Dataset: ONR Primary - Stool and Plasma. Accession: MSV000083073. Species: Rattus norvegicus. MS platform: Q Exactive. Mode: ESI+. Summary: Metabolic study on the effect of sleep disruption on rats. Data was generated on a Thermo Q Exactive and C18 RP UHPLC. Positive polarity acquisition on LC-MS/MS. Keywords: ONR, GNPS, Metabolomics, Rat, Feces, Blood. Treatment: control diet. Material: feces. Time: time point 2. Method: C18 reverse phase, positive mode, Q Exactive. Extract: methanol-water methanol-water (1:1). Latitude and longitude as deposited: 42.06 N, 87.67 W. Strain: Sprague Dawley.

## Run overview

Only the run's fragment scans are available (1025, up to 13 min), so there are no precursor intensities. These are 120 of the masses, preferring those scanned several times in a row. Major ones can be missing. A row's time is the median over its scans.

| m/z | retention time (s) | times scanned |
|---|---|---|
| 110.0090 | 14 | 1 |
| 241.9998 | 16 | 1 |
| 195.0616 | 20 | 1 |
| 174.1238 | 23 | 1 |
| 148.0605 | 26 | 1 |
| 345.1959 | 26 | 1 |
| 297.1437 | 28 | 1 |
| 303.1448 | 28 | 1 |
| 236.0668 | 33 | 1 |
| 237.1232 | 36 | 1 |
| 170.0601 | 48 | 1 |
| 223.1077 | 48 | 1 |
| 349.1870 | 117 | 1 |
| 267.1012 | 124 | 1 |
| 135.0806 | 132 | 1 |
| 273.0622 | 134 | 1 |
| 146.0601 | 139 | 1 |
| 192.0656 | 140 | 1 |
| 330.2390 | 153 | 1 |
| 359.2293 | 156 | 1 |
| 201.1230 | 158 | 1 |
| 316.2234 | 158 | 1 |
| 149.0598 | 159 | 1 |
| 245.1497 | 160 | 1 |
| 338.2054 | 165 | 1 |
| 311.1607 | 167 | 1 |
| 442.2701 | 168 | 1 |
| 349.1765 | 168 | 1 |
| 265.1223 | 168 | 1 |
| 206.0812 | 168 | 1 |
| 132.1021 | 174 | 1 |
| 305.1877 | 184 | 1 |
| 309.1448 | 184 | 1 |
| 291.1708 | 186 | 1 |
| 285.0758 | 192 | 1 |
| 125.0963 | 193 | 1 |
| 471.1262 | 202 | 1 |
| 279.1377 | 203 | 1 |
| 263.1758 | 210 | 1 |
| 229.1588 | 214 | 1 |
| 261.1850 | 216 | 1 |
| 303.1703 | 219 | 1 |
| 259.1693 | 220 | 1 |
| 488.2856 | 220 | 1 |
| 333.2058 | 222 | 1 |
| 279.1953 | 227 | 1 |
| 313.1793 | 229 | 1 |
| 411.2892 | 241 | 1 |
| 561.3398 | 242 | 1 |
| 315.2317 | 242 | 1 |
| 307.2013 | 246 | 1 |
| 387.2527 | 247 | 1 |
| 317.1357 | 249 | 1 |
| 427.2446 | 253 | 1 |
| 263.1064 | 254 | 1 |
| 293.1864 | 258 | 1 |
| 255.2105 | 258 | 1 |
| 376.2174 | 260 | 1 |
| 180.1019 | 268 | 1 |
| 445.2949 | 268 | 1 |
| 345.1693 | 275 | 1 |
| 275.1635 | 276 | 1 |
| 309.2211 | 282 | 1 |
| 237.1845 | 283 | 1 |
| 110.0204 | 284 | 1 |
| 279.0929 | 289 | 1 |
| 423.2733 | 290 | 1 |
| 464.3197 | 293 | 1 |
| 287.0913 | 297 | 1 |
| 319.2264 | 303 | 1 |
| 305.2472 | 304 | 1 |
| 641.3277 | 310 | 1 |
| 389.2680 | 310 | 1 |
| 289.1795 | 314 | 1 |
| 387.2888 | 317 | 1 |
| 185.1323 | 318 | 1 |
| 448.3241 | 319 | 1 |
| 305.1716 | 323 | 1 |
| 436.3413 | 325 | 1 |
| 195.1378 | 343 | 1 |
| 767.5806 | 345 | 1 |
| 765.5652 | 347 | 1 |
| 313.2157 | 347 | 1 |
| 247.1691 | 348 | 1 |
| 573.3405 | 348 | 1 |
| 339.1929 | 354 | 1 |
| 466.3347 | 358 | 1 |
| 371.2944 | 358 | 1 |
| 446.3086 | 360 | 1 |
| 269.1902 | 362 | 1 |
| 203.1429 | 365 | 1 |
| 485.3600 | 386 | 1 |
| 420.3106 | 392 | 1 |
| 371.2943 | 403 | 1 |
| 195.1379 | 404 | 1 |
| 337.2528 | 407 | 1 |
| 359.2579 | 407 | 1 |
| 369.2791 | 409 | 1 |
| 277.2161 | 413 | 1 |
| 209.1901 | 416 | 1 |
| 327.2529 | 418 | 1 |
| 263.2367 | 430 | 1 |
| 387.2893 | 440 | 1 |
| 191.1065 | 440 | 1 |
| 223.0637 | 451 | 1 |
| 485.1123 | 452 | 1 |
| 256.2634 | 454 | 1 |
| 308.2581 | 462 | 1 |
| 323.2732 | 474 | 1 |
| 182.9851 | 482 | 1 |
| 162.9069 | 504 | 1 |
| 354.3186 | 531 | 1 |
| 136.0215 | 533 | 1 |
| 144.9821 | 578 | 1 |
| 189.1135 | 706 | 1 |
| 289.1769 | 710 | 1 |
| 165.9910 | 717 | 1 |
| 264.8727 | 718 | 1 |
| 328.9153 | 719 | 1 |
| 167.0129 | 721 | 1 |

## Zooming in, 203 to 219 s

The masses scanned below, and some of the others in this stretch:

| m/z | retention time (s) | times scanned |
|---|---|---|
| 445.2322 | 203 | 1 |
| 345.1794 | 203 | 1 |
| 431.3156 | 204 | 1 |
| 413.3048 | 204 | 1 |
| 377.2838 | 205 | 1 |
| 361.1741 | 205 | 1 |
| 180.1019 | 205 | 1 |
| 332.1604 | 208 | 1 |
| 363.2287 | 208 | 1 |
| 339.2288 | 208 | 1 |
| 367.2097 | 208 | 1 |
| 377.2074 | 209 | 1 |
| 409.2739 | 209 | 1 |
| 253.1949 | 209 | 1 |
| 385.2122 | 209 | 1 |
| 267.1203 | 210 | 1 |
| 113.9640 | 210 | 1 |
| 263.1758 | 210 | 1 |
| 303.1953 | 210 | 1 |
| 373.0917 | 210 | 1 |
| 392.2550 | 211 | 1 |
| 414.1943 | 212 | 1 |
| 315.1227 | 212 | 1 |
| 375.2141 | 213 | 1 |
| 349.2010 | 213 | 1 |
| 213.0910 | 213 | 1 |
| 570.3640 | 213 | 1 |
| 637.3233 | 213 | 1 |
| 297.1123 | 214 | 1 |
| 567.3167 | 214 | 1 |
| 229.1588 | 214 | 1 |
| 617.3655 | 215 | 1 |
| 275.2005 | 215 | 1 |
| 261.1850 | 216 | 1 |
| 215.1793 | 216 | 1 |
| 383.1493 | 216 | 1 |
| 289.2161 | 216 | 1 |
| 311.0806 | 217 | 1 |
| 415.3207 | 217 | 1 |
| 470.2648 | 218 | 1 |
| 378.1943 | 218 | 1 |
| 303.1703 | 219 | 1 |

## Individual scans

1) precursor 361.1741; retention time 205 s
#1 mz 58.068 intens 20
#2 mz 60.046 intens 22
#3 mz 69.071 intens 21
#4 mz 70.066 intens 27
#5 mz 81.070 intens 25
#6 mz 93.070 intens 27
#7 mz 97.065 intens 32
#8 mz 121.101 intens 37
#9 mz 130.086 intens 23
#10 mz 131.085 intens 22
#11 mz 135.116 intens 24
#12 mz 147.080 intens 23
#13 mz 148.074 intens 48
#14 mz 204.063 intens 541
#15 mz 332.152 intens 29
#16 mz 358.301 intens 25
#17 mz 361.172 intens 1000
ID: Best ion formula, uncertain: C17H26N2NaO5+. This scan alone may not settle the call. (p = 0.53).
Peak formulas, by exact mass: m/z 361.172 C17H26N2NaO5+ (precursor); m/z 204.063 C9H11NNaO3+; m/z 148.074 C7H11NNaO+; m/z 147.080 C10H11O+; m/z 135.116 C10H15+; m/z 131.085 C10H11+; m/z 130.086 C6H12NO2+; m/z 121.101 C9H13+; m/z 97.065 C6H9O+; m/z 93.070 C7H9+; m/z 81.070 C6H9+; m/z 70.066 C4H8N+

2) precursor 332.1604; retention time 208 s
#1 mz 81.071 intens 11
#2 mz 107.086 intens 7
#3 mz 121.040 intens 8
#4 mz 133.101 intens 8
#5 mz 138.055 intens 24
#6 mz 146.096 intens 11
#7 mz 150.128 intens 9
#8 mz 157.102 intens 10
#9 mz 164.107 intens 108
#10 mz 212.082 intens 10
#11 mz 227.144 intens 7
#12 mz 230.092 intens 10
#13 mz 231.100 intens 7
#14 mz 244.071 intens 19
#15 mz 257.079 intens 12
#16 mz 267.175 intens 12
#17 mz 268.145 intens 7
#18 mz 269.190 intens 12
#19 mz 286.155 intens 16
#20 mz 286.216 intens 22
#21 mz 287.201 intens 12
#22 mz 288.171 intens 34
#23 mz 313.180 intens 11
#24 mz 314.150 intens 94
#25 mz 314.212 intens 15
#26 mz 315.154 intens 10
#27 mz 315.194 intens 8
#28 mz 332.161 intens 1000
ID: Best ion formula, uncertain: C17H22N3O4+. (p = 0.50).
Peak formulas, by exact mass: m/z 332.161 C17H22N3O4+ (precursor); m/z 314.150 C17H20N3O3+; m/z 288.171 C16H22N3O2+; m/z 286.155 C16H20N3O2+; m/z 268.145 C16H18N3O+; m/z 257.079 C13H11N3O3+•; m/z 244.071 C12H10N3O3+; m/z 230.092 C12H12N3O2+; m/z 227.144 C16H19O+; m/z 212.082 C12H10N3O+; m/z 164.107 C10H14NO+; m/z 157.102 C12H13+; m/z 150.128 C10H16N+; m/z 146.096 C10H12N+; m/z 138.055 C7H8NO2+; m/z 133.101 C10H13+; m/z 121.040 C6H5N2O+; m/z 107.086 C8H11+; m/z 81.071 C6H9+

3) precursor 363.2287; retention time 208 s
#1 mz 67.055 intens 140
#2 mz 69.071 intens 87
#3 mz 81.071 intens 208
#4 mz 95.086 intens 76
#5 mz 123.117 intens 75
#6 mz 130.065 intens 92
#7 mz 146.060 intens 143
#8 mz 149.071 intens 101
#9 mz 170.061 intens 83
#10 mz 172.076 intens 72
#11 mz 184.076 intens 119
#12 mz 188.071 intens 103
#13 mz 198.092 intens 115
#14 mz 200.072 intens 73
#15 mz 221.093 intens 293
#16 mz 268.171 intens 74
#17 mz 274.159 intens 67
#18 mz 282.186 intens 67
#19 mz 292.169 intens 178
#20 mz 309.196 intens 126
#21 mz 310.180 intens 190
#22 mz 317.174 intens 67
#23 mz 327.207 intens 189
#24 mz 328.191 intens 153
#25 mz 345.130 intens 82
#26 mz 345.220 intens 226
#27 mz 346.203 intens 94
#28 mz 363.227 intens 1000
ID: Likely metal adduct ion. (p = 0.68)

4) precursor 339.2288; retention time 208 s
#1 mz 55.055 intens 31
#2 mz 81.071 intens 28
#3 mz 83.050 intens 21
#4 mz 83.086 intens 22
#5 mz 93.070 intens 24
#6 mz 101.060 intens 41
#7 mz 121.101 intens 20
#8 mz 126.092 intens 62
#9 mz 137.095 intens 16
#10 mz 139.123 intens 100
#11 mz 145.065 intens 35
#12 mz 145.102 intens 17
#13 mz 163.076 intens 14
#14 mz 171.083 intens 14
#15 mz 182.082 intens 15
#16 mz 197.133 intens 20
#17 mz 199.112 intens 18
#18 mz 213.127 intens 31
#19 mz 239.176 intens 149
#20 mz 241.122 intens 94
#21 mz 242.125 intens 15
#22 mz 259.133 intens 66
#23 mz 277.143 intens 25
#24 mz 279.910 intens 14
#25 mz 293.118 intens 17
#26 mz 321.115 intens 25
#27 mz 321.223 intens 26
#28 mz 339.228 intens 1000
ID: Low-mass fragments fit 139.123 C8H15N2+, 126.092 C7H12NO+, 121.101 C9H13+, 101.060 C5H9O2+, 93.070 C7H9+, 83.086 C6H11+, 83.050 C5H7O+. Formula: undetermined. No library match.

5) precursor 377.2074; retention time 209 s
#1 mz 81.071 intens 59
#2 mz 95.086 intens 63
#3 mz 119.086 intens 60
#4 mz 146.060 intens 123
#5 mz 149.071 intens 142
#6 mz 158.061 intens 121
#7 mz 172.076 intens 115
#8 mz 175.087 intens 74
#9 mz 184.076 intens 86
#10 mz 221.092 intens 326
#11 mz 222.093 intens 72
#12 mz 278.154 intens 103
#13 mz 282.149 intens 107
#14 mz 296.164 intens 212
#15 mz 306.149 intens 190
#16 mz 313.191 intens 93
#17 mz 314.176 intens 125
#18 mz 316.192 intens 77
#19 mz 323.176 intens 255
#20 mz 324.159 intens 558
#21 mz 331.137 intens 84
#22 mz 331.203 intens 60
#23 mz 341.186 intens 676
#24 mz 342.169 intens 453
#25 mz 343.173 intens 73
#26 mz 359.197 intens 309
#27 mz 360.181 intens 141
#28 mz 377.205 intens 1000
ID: Mass differences fit NH3 to 360.181, H2O to 359.197, 2 H2O to 341.186, 3 H2O to 323.176. Low-mass fragments fit 119.086 C9H11+, 95.086 C7H11+. Formula: undetermined. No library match.

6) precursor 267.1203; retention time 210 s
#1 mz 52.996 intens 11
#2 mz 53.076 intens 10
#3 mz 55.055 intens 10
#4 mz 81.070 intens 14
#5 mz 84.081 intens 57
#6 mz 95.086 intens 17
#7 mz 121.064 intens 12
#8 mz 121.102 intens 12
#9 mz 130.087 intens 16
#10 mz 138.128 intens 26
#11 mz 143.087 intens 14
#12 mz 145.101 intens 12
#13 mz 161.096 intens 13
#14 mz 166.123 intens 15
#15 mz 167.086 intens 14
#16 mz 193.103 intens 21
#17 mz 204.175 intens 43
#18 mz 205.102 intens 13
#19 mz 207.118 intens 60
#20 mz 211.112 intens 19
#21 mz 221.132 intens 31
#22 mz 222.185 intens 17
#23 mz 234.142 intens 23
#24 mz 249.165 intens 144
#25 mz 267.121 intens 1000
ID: Low-mass fragments fit 167.086 C13H11+, 130.087 C6H12NO2+, 121.102 C9H13+, 95.086 C7H11+, 84.081 C5H10N+, 81.070 C6H9+, 55.055 C4H7+. Formula: undetermined. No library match.

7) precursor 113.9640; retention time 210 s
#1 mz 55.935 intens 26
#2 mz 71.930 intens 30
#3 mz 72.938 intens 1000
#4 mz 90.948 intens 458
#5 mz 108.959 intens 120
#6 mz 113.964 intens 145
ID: Probably not a sample metabolite as such: iron adduct ion, FeC2H4NO+. (p = 0.97)

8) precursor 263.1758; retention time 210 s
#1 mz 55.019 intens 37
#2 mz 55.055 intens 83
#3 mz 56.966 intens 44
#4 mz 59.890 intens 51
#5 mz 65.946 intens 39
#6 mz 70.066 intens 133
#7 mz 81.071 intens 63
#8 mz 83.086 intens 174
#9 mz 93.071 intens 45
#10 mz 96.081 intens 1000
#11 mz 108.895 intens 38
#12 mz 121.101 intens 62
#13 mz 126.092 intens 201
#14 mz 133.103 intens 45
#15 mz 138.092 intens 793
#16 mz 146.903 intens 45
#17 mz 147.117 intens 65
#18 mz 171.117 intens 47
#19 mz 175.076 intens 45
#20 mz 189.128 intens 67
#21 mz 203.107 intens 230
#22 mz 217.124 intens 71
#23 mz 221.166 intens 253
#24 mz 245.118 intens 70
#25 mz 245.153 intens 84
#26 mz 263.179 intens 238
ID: Best ion formula, uncertain: C15H23N2O2+. (p = 0.58).
Peak formulas, by exact mass: m/z 263.179 C15H23N2O2+ (precursor); m/z 221.166 C13H21N2O+; m/z 203.107 C13H15O2+; m/z 189.128 C13H17O+; m/z 175.076 C11H11O2+; m/z 171.117 C13H15+; m/z 147.117 C11H15+; m/z 138.092 C8H12NO+; m/z 126.092 C7H12NO+; m/z 121.101 C9H13+; m/z 96.081 C6H10N+; m/z 93.071 C7H9+; m/z 83.086 C6H11+; m/z 81.071 C6H9+; m/z 70.066 C4H8N+; m/z 55.055 C4H7+

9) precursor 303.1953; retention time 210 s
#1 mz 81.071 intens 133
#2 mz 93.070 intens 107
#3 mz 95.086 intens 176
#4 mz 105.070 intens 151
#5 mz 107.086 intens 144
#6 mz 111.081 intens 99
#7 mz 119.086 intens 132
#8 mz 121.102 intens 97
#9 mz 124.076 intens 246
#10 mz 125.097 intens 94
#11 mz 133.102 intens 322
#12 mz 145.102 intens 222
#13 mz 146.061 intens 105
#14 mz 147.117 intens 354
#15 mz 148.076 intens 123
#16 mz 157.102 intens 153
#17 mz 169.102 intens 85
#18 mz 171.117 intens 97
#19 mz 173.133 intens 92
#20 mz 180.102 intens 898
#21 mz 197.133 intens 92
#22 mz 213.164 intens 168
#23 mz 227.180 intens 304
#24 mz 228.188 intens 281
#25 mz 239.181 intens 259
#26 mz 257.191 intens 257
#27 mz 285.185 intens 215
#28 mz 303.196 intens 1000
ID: Ion formula C19H27O3+; adduct and structure open. (p = 1.00).
Peak formulas, by exact mass: m/z 303.196 C19H27O3+ (precursor); m/z 285.185 C19H25O2+; m/z 257.191 C18H25O+; m/z 239.181 C18H23+; m/z 228.188 C17H24+•; m/z 227.180 C17H23+; m/z 213.164 C16H21+; m/z 197.133 C15H17+; m/z 173.133 C13H17+; m/z 171.117 C13H15+; m/z 169.102 C13H13+; m/z 157.102 C12H13+; m/z 147.117 C11H15+; m/z 145.102 C11H13+; m/z 133.102 C10H13+; m/z 125.097 C8H13O+; m/z 121.102 C9H13+; m/z 119.086 C9H11+; m/z 111.081 C7H11O+; m/z 107.086 C8H11+; m/z 105.070 C8H9+; m/z 95.086 C7H11+; m/z 93.070 C7H9+; m/z 81.071 C6H9+

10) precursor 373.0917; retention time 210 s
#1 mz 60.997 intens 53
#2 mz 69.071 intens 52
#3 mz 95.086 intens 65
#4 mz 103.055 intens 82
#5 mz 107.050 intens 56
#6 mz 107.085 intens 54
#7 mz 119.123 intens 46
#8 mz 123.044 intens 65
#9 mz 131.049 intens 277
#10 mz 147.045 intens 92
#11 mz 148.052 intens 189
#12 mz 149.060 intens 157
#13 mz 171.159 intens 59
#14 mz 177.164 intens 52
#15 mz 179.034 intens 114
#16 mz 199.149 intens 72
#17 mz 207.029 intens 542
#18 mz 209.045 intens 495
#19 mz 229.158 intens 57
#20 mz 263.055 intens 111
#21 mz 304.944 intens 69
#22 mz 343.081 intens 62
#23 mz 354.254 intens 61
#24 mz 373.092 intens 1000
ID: Tentatively COc1c2c(cc3ccc(=O)oc13)OC(c1ccc(O)c(O)c1)C(CO)O2 or a related isomer (C19H16O8, [M+H]+). (p = 0.52).
Possible structures for C19H16O8 [M+H]+ (probability): COc1c2c(cc3ccc(=O)oc13)OC(c1ccc(O)c(O)c1)C(CO)O2: 0.17; COc1cc2ccc(=O)oc2c2c1OC(c1ccc(O)c(O)c1)C(CO)O2 (in silico): 0.08; COc1cc2ccc(=O)oc2c2c1OC(CO)C(c1ccc(O)c(O)c1)O2 (in silico): 0.04; other: 0.71
Peak formulas, by exact mass: m/z 373.092 C19H17O8+ (precursor); m/z 343.081 C18H15O7+; m/z 263.055 C13H11O6+; m/z 209.045 C10H9O5+; m/z 207.029 C10H7O5+; m/z 179.034 C9H7O4+; m/z 149.060 C9H9O2+; m/z 148.052 C9H8O2+•; m/z 147.045 C9H7O2+; m/z 131.049 C9H7O+; m/z 123.044 C7H7O2+; m/z 107.085 C8H11+; m/z 107.050 C7H7O+; m/z 103.055 C8H7+; m/z 95.086 C7H11+; m/z 69.071 C5H9+

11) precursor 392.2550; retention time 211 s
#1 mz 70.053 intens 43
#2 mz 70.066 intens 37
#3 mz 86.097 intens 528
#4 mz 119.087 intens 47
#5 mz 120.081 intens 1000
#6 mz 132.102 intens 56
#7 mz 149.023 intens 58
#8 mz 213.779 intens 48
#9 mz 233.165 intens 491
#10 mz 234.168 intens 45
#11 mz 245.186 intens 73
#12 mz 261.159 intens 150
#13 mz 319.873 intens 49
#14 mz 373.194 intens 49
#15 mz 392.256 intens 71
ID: Tentatively Phe-Leu-Leu, CC(C)CC(NC(=O)C(CC(C)C)NC(=O)C(N)Cc1ccccc1)C(=O)O or a related isomer (C21H33N3O4, [M+H]+). (p = 0.52).
Possible structures for C21H33N3O4 [M+H]+ (probability): Phe-Leu-Leu, CC(C)CC(NC(=O)C(CC(C)C)NC(=O)C(N)Cc1ccccc1)C(=O)O: 0.34; Phe-Leu-Ile, CCC(C)C(NC(=O)C(CC(C)C)NC(=O)C(N)Cc1ccccc1)C(=O)O: 0.14; Phe-Ile-Leu, CCC(C)C(NC(=O)C(N)Cc1ccccc1)C(=O)NC(CC(C)C)C(=O)O: 0.08; Phe-Ile-Ile, CCC(C)C(NC(=O)C(NC(=O)C(N)Cc1ccccc1)C(C)CC)C(=O)O: 0.05; other: 0.39
Peak formulas, by exact mass: m/z 392.256 C21H34N3O4+ (precursor); m/z 261.159 C15H21N2O2+; m/z 245.186 C12H25N2O3+; m/z 233.165 C14H21N2O+; m/z 149.023 C8H5O3+; m/z 132.102 C6H14NO2+; m/z 120.081 C8H10N+; m/z 119.087 C9H11+; m/z 86.097 C5H12N+

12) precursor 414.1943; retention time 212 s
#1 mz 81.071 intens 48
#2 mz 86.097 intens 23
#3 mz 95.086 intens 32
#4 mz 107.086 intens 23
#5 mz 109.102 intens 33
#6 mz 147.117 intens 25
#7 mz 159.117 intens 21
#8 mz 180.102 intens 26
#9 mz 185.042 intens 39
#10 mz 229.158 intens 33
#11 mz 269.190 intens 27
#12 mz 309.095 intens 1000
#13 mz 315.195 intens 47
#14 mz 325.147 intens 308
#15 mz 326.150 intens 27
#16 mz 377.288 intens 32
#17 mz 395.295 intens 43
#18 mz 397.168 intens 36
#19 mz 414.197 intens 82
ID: Tentative formulas, best first: C20H32NO6S+ 0.28. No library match.

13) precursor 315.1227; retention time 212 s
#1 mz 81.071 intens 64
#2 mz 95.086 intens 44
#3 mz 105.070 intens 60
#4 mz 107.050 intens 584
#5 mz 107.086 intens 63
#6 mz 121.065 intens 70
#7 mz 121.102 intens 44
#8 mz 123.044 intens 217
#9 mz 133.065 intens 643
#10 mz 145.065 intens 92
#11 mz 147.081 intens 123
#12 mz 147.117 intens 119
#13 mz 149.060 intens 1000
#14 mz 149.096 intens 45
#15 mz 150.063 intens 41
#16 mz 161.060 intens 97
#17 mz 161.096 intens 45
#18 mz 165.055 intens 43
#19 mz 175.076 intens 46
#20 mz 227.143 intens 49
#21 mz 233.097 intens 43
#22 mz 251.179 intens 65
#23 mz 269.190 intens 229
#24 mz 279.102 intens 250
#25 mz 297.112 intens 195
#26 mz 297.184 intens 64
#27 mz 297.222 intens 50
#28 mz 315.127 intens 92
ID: Ion C18H19O5+, likely [M+H]+ of C18H18O5; structure open. (p = 0.95).
Possible structures for C18H18O5 [M+H]+ (probability): 4-Hydroxyenterolactone, O=C1OCC(Cc2cccc(O)c2)C1Cc1ccc(O)c(O)c1: 0.23; 4'-Hydroxyenterolactone, O=C1OCC(Cc2ccc(O)c(O)c2)C1Cc1cccc(O)c1: 0.20; 5-Hydroxyenterolactone, O=C1OCC(Cc2cccc(O)c2)C1Cc1cc(O)cc(O)c1: 0.06; 2'-Hydroxyenterolactone, O=C1OCC(Cc2cccc(O)c2O)C1Cc1cccc(O)c1: 0.05; other: 0.46
Peak formulas, by exact mass: m/z 315.127 C18H19O5+ (precursor); m/z 297.112 C18H17O4+; m/z 279.102 C18H15O3+; m/z 233.097 C17H13O+; m/z 227.143 C16H19O+; m/z 175.076 C11H11O2+; m/z 165.055 C9H9O3+; m/z 161.096 C11H13O+; m/z 161.060 C10H9O2+; m/z 149.096 C10H13O+; m/z 149.060 C9H9O2+; m/z 147.117 C11H15+; m/z 147.081 C10H11O+; m/z 145.065 C10H9O+; m/z 133.065 C9H9O+; m/z 123.044 C7H7O2+; m/z 121.102 C9H13+; m/z 121.065 C8H9O+; m/z 107.086 C8H11+; m/z 107.050 C7H7O+; m/z 105.070 C8H9+; m/z 95.086 C7H11+; m/z 81.071 C6H9+

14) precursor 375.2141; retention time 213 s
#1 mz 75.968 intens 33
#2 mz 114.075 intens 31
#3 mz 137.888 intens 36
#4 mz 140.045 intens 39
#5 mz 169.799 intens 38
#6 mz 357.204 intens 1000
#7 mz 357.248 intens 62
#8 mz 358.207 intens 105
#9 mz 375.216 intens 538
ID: Tentatively Prostaglandin E2, CCCCCC(O)C=CC1C(O)CC(=O)C1CC=CCCCC(=O)O or a related isomer (C20H32O5, [M+Na]+). (p = 0.59).
Possible structures for C20H32O5 [M+Na]+ (probability): Prostaglandin E2, CCCCCC(O)C=CC1C(O)CC(=O)C1CC=CCCCC(=O)O: 0.42; PGI2, CCCCCC(O)C=CC1C(O)CC2OC(=CCCCC(=O)O)CC21: 0.28; Prostaglandin H2, CCCCCC(O)C=CC1C2CC(OO2)C1CC=CCCCC(=O)O: 0.10; other: 0.20
Peak formulas, by exact mass: m/z 375.216 C20H32NaO5+ (precursor); m/z 357.204 C20H30NaO4+

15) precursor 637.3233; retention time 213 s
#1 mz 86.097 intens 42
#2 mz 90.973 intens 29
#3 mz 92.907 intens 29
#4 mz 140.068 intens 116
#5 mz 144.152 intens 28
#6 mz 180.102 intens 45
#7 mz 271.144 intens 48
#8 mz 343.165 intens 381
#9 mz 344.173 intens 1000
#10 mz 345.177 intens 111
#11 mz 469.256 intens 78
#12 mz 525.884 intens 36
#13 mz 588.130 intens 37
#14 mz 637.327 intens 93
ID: Ion C34H45N4O8+, likely [2M+H]+ of C17H22N2O4; structure open. This ion alone may not settle the call. (p = 0.70).
Peak formulas, by exact mass: m/z 637.327 C34H45N4O8+ (precursor); m/z 469.256 C23H37N2O8+; m/z 344.173 C19H24N2O4+•; m/z 343.165 C19H23N2O4+; m/z 271.144 C16H19N2O2+; m/z 180.102 C10H14NO2+; m/z 86.097 C5H12N+

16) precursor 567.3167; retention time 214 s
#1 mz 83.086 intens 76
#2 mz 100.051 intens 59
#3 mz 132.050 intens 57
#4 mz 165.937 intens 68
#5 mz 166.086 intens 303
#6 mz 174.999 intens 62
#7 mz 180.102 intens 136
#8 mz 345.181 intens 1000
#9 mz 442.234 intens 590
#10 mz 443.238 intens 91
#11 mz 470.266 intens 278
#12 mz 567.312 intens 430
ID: Low-mass fragments fit 100.051 C3H6N3O+, 83.086 C6H11+. Formula: undetermined. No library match.

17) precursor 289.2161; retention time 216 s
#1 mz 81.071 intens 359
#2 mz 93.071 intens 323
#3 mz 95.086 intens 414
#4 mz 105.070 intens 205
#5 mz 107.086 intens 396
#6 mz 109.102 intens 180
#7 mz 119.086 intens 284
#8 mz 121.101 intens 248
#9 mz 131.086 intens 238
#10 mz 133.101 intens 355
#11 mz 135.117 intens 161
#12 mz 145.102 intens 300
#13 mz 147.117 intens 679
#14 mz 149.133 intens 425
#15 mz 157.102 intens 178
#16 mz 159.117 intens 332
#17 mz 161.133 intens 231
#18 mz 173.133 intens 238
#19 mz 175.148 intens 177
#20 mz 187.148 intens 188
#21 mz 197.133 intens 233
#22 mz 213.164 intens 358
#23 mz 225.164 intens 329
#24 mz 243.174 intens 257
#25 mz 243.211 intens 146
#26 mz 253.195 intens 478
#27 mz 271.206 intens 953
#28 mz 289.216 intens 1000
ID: Level 3: C19H28O2 | [M+H]+ | Dehydroepiandrosterone or isomer | CC12CCC3C(CC=C4CC(O)CCC43C)C1CCC2=O Could also be androstanedione (CC12CCC3C(CCC4CC(=O)CCC43C)C1CCC2=O).
Peak formulas, by exact mass: m/z 289.216 C19H29O2+ (precursor); m/z 271.206 C19H27O+; m/z 253.195 C19H25+; m/z 225.164 C17H21+; m/z 213.164 C16H21+; m/z 187.148 C14H19+; m/z 173.133 C13H17+; m/z 161.133 C12H17+; m/z 159.117 C12H15+; m/z 157.102 C12H13+; m/z 149.133 C11H17+; m/z 147.117 C11H15+; m/z 145.102 C11H13+; m/z 135.117 C10H15+; m/z 133.101 C10H13+; m/z 131.086 C10H11+; m/z 121.101 C9H13+; m/z 119.086 C9H11+; m/z 109.102 C8H13+; m/z 107.086 C8H11+; m/z 105.070 C8H9+; m/z 95.086 C7H11+; m/z 93.071 C7H9+; m/z 81.071 C6H9+

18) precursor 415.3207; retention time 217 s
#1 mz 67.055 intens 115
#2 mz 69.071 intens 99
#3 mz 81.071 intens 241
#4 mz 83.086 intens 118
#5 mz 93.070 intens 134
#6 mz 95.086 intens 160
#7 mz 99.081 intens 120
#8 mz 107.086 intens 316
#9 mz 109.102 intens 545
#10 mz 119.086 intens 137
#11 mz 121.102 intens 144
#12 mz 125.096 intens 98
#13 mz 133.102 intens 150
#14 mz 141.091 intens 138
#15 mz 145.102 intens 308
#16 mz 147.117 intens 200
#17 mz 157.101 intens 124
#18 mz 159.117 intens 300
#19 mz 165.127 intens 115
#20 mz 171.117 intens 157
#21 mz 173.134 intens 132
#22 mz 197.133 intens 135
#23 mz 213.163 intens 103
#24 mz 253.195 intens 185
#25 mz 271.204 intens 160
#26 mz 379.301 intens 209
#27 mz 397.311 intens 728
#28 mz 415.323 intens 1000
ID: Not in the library, but it fragments like Solasodine (CC1CCC2(NC1)OC1CC3C4CC=C5CC(O)CCC5(C)C4CCC3(C)C1C2C) offset by +0.9840 = +O -HN. That gives C27H42O3 ([M+H]+). The link is tentative.
Peak formulas, by exact mass: m/z 415.323 C27H43O3+ (precursor); m/z 397.311 C27H41O2+; m/z 253.195 C19H25+; m/z 197.133 C15H17+; m/z 173.134 C13H17+; m/z 171.117 C13H15+; m/z 165.127 C11H17O+; m/z 159.117 C12H15+; m/z 157.101 C12H13+; m/z 147.117 C11H15+; m/z 145.102 C11H13+; m/z 133.102 C10H13+; m/z 125.096 C8H13O+; m/z 121.102 C9H13+; m/z 119.086 C9H11+; m/z 109.102 C8H13+; m/z 107.086 C8H11+; m/z 99.081 C6H11O+; m/z 95.086 C7H11+; m/z 93.070 C7H9+; m/z 81.071 C6H9+; m/z 67.055 C5H7+

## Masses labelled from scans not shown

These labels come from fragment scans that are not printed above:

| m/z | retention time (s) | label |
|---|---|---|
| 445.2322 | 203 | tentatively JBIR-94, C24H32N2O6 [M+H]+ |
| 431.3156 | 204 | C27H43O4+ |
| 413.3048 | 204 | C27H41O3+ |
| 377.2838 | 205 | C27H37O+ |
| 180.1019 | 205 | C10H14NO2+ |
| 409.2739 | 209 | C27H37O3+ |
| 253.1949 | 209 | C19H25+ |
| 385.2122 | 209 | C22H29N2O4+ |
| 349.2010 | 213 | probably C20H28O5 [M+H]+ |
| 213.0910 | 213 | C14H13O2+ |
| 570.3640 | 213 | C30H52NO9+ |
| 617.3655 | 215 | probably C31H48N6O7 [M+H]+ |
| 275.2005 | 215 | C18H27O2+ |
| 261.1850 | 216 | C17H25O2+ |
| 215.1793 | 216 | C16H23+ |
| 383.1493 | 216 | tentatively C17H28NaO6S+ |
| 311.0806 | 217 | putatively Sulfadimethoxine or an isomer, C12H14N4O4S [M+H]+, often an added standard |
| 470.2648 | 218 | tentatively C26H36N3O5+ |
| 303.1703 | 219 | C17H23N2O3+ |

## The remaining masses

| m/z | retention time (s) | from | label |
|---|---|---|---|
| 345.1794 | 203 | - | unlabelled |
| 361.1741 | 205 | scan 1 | tentatively C17H26N2NaO5+ |
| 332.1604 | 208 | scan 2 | tentatively C17H22N3O4+ |
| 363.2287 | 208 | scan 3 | probably a metal adduct ion |
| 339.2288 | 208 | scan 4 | unlabelled |
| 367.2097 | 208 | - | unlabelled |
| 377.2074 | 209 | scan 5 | unlabelled |
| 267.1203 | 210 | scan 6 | unlabelled |
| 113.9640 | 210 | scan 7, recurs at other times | probably an iron adduct ion (perhaps background, or a peak's tail) |
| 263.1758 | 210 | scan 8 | tentatively C15H23N2O2+ |
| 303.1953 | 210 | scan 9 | C19H27O3+ |
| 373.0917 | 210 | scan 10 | tentatively COc1c2c(cc3ccc(=O)oc13)OC(c1ccc(O)c(O)c1)C(CO)O2 or an isomer, C19H16O8 [M+H]+ |
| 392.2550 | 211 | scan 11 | tentatively Phe-Leu-Leu or an isomer, C21H33N3O4 [M+H]+ |
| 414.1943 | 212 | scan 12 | unlabelled |
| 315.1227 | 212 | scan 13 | probably C18H18O5 [M+H]+ |
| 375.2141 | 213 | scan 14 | tentatively Prostaglandin E2 or an isomer, C20H32O5 [M+Na]+ |
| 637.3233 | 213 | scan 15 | probably C17H22N2O4 [2M+H]+ |
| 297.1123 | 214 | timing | probably [M+H-H2O]+ of the molecule that gives 315.1227 (C18H18O5) |
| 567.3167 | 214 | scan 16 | unlabelled |
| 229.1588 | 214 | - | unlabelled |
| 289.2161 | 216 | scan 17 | tentatively Dehydroepiandrosterone or an isomer, C19H28O2 [M+H]+ |
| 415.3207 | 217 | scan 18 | probably C27H42O3 [M+H]+ |
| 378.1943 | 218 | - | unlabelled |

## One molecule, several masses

- At 212 s, 2 masses probably come from one molecule, C18H18O5: 315.1227 [M+H]+ and 297.1123 [M+H-H2O]+.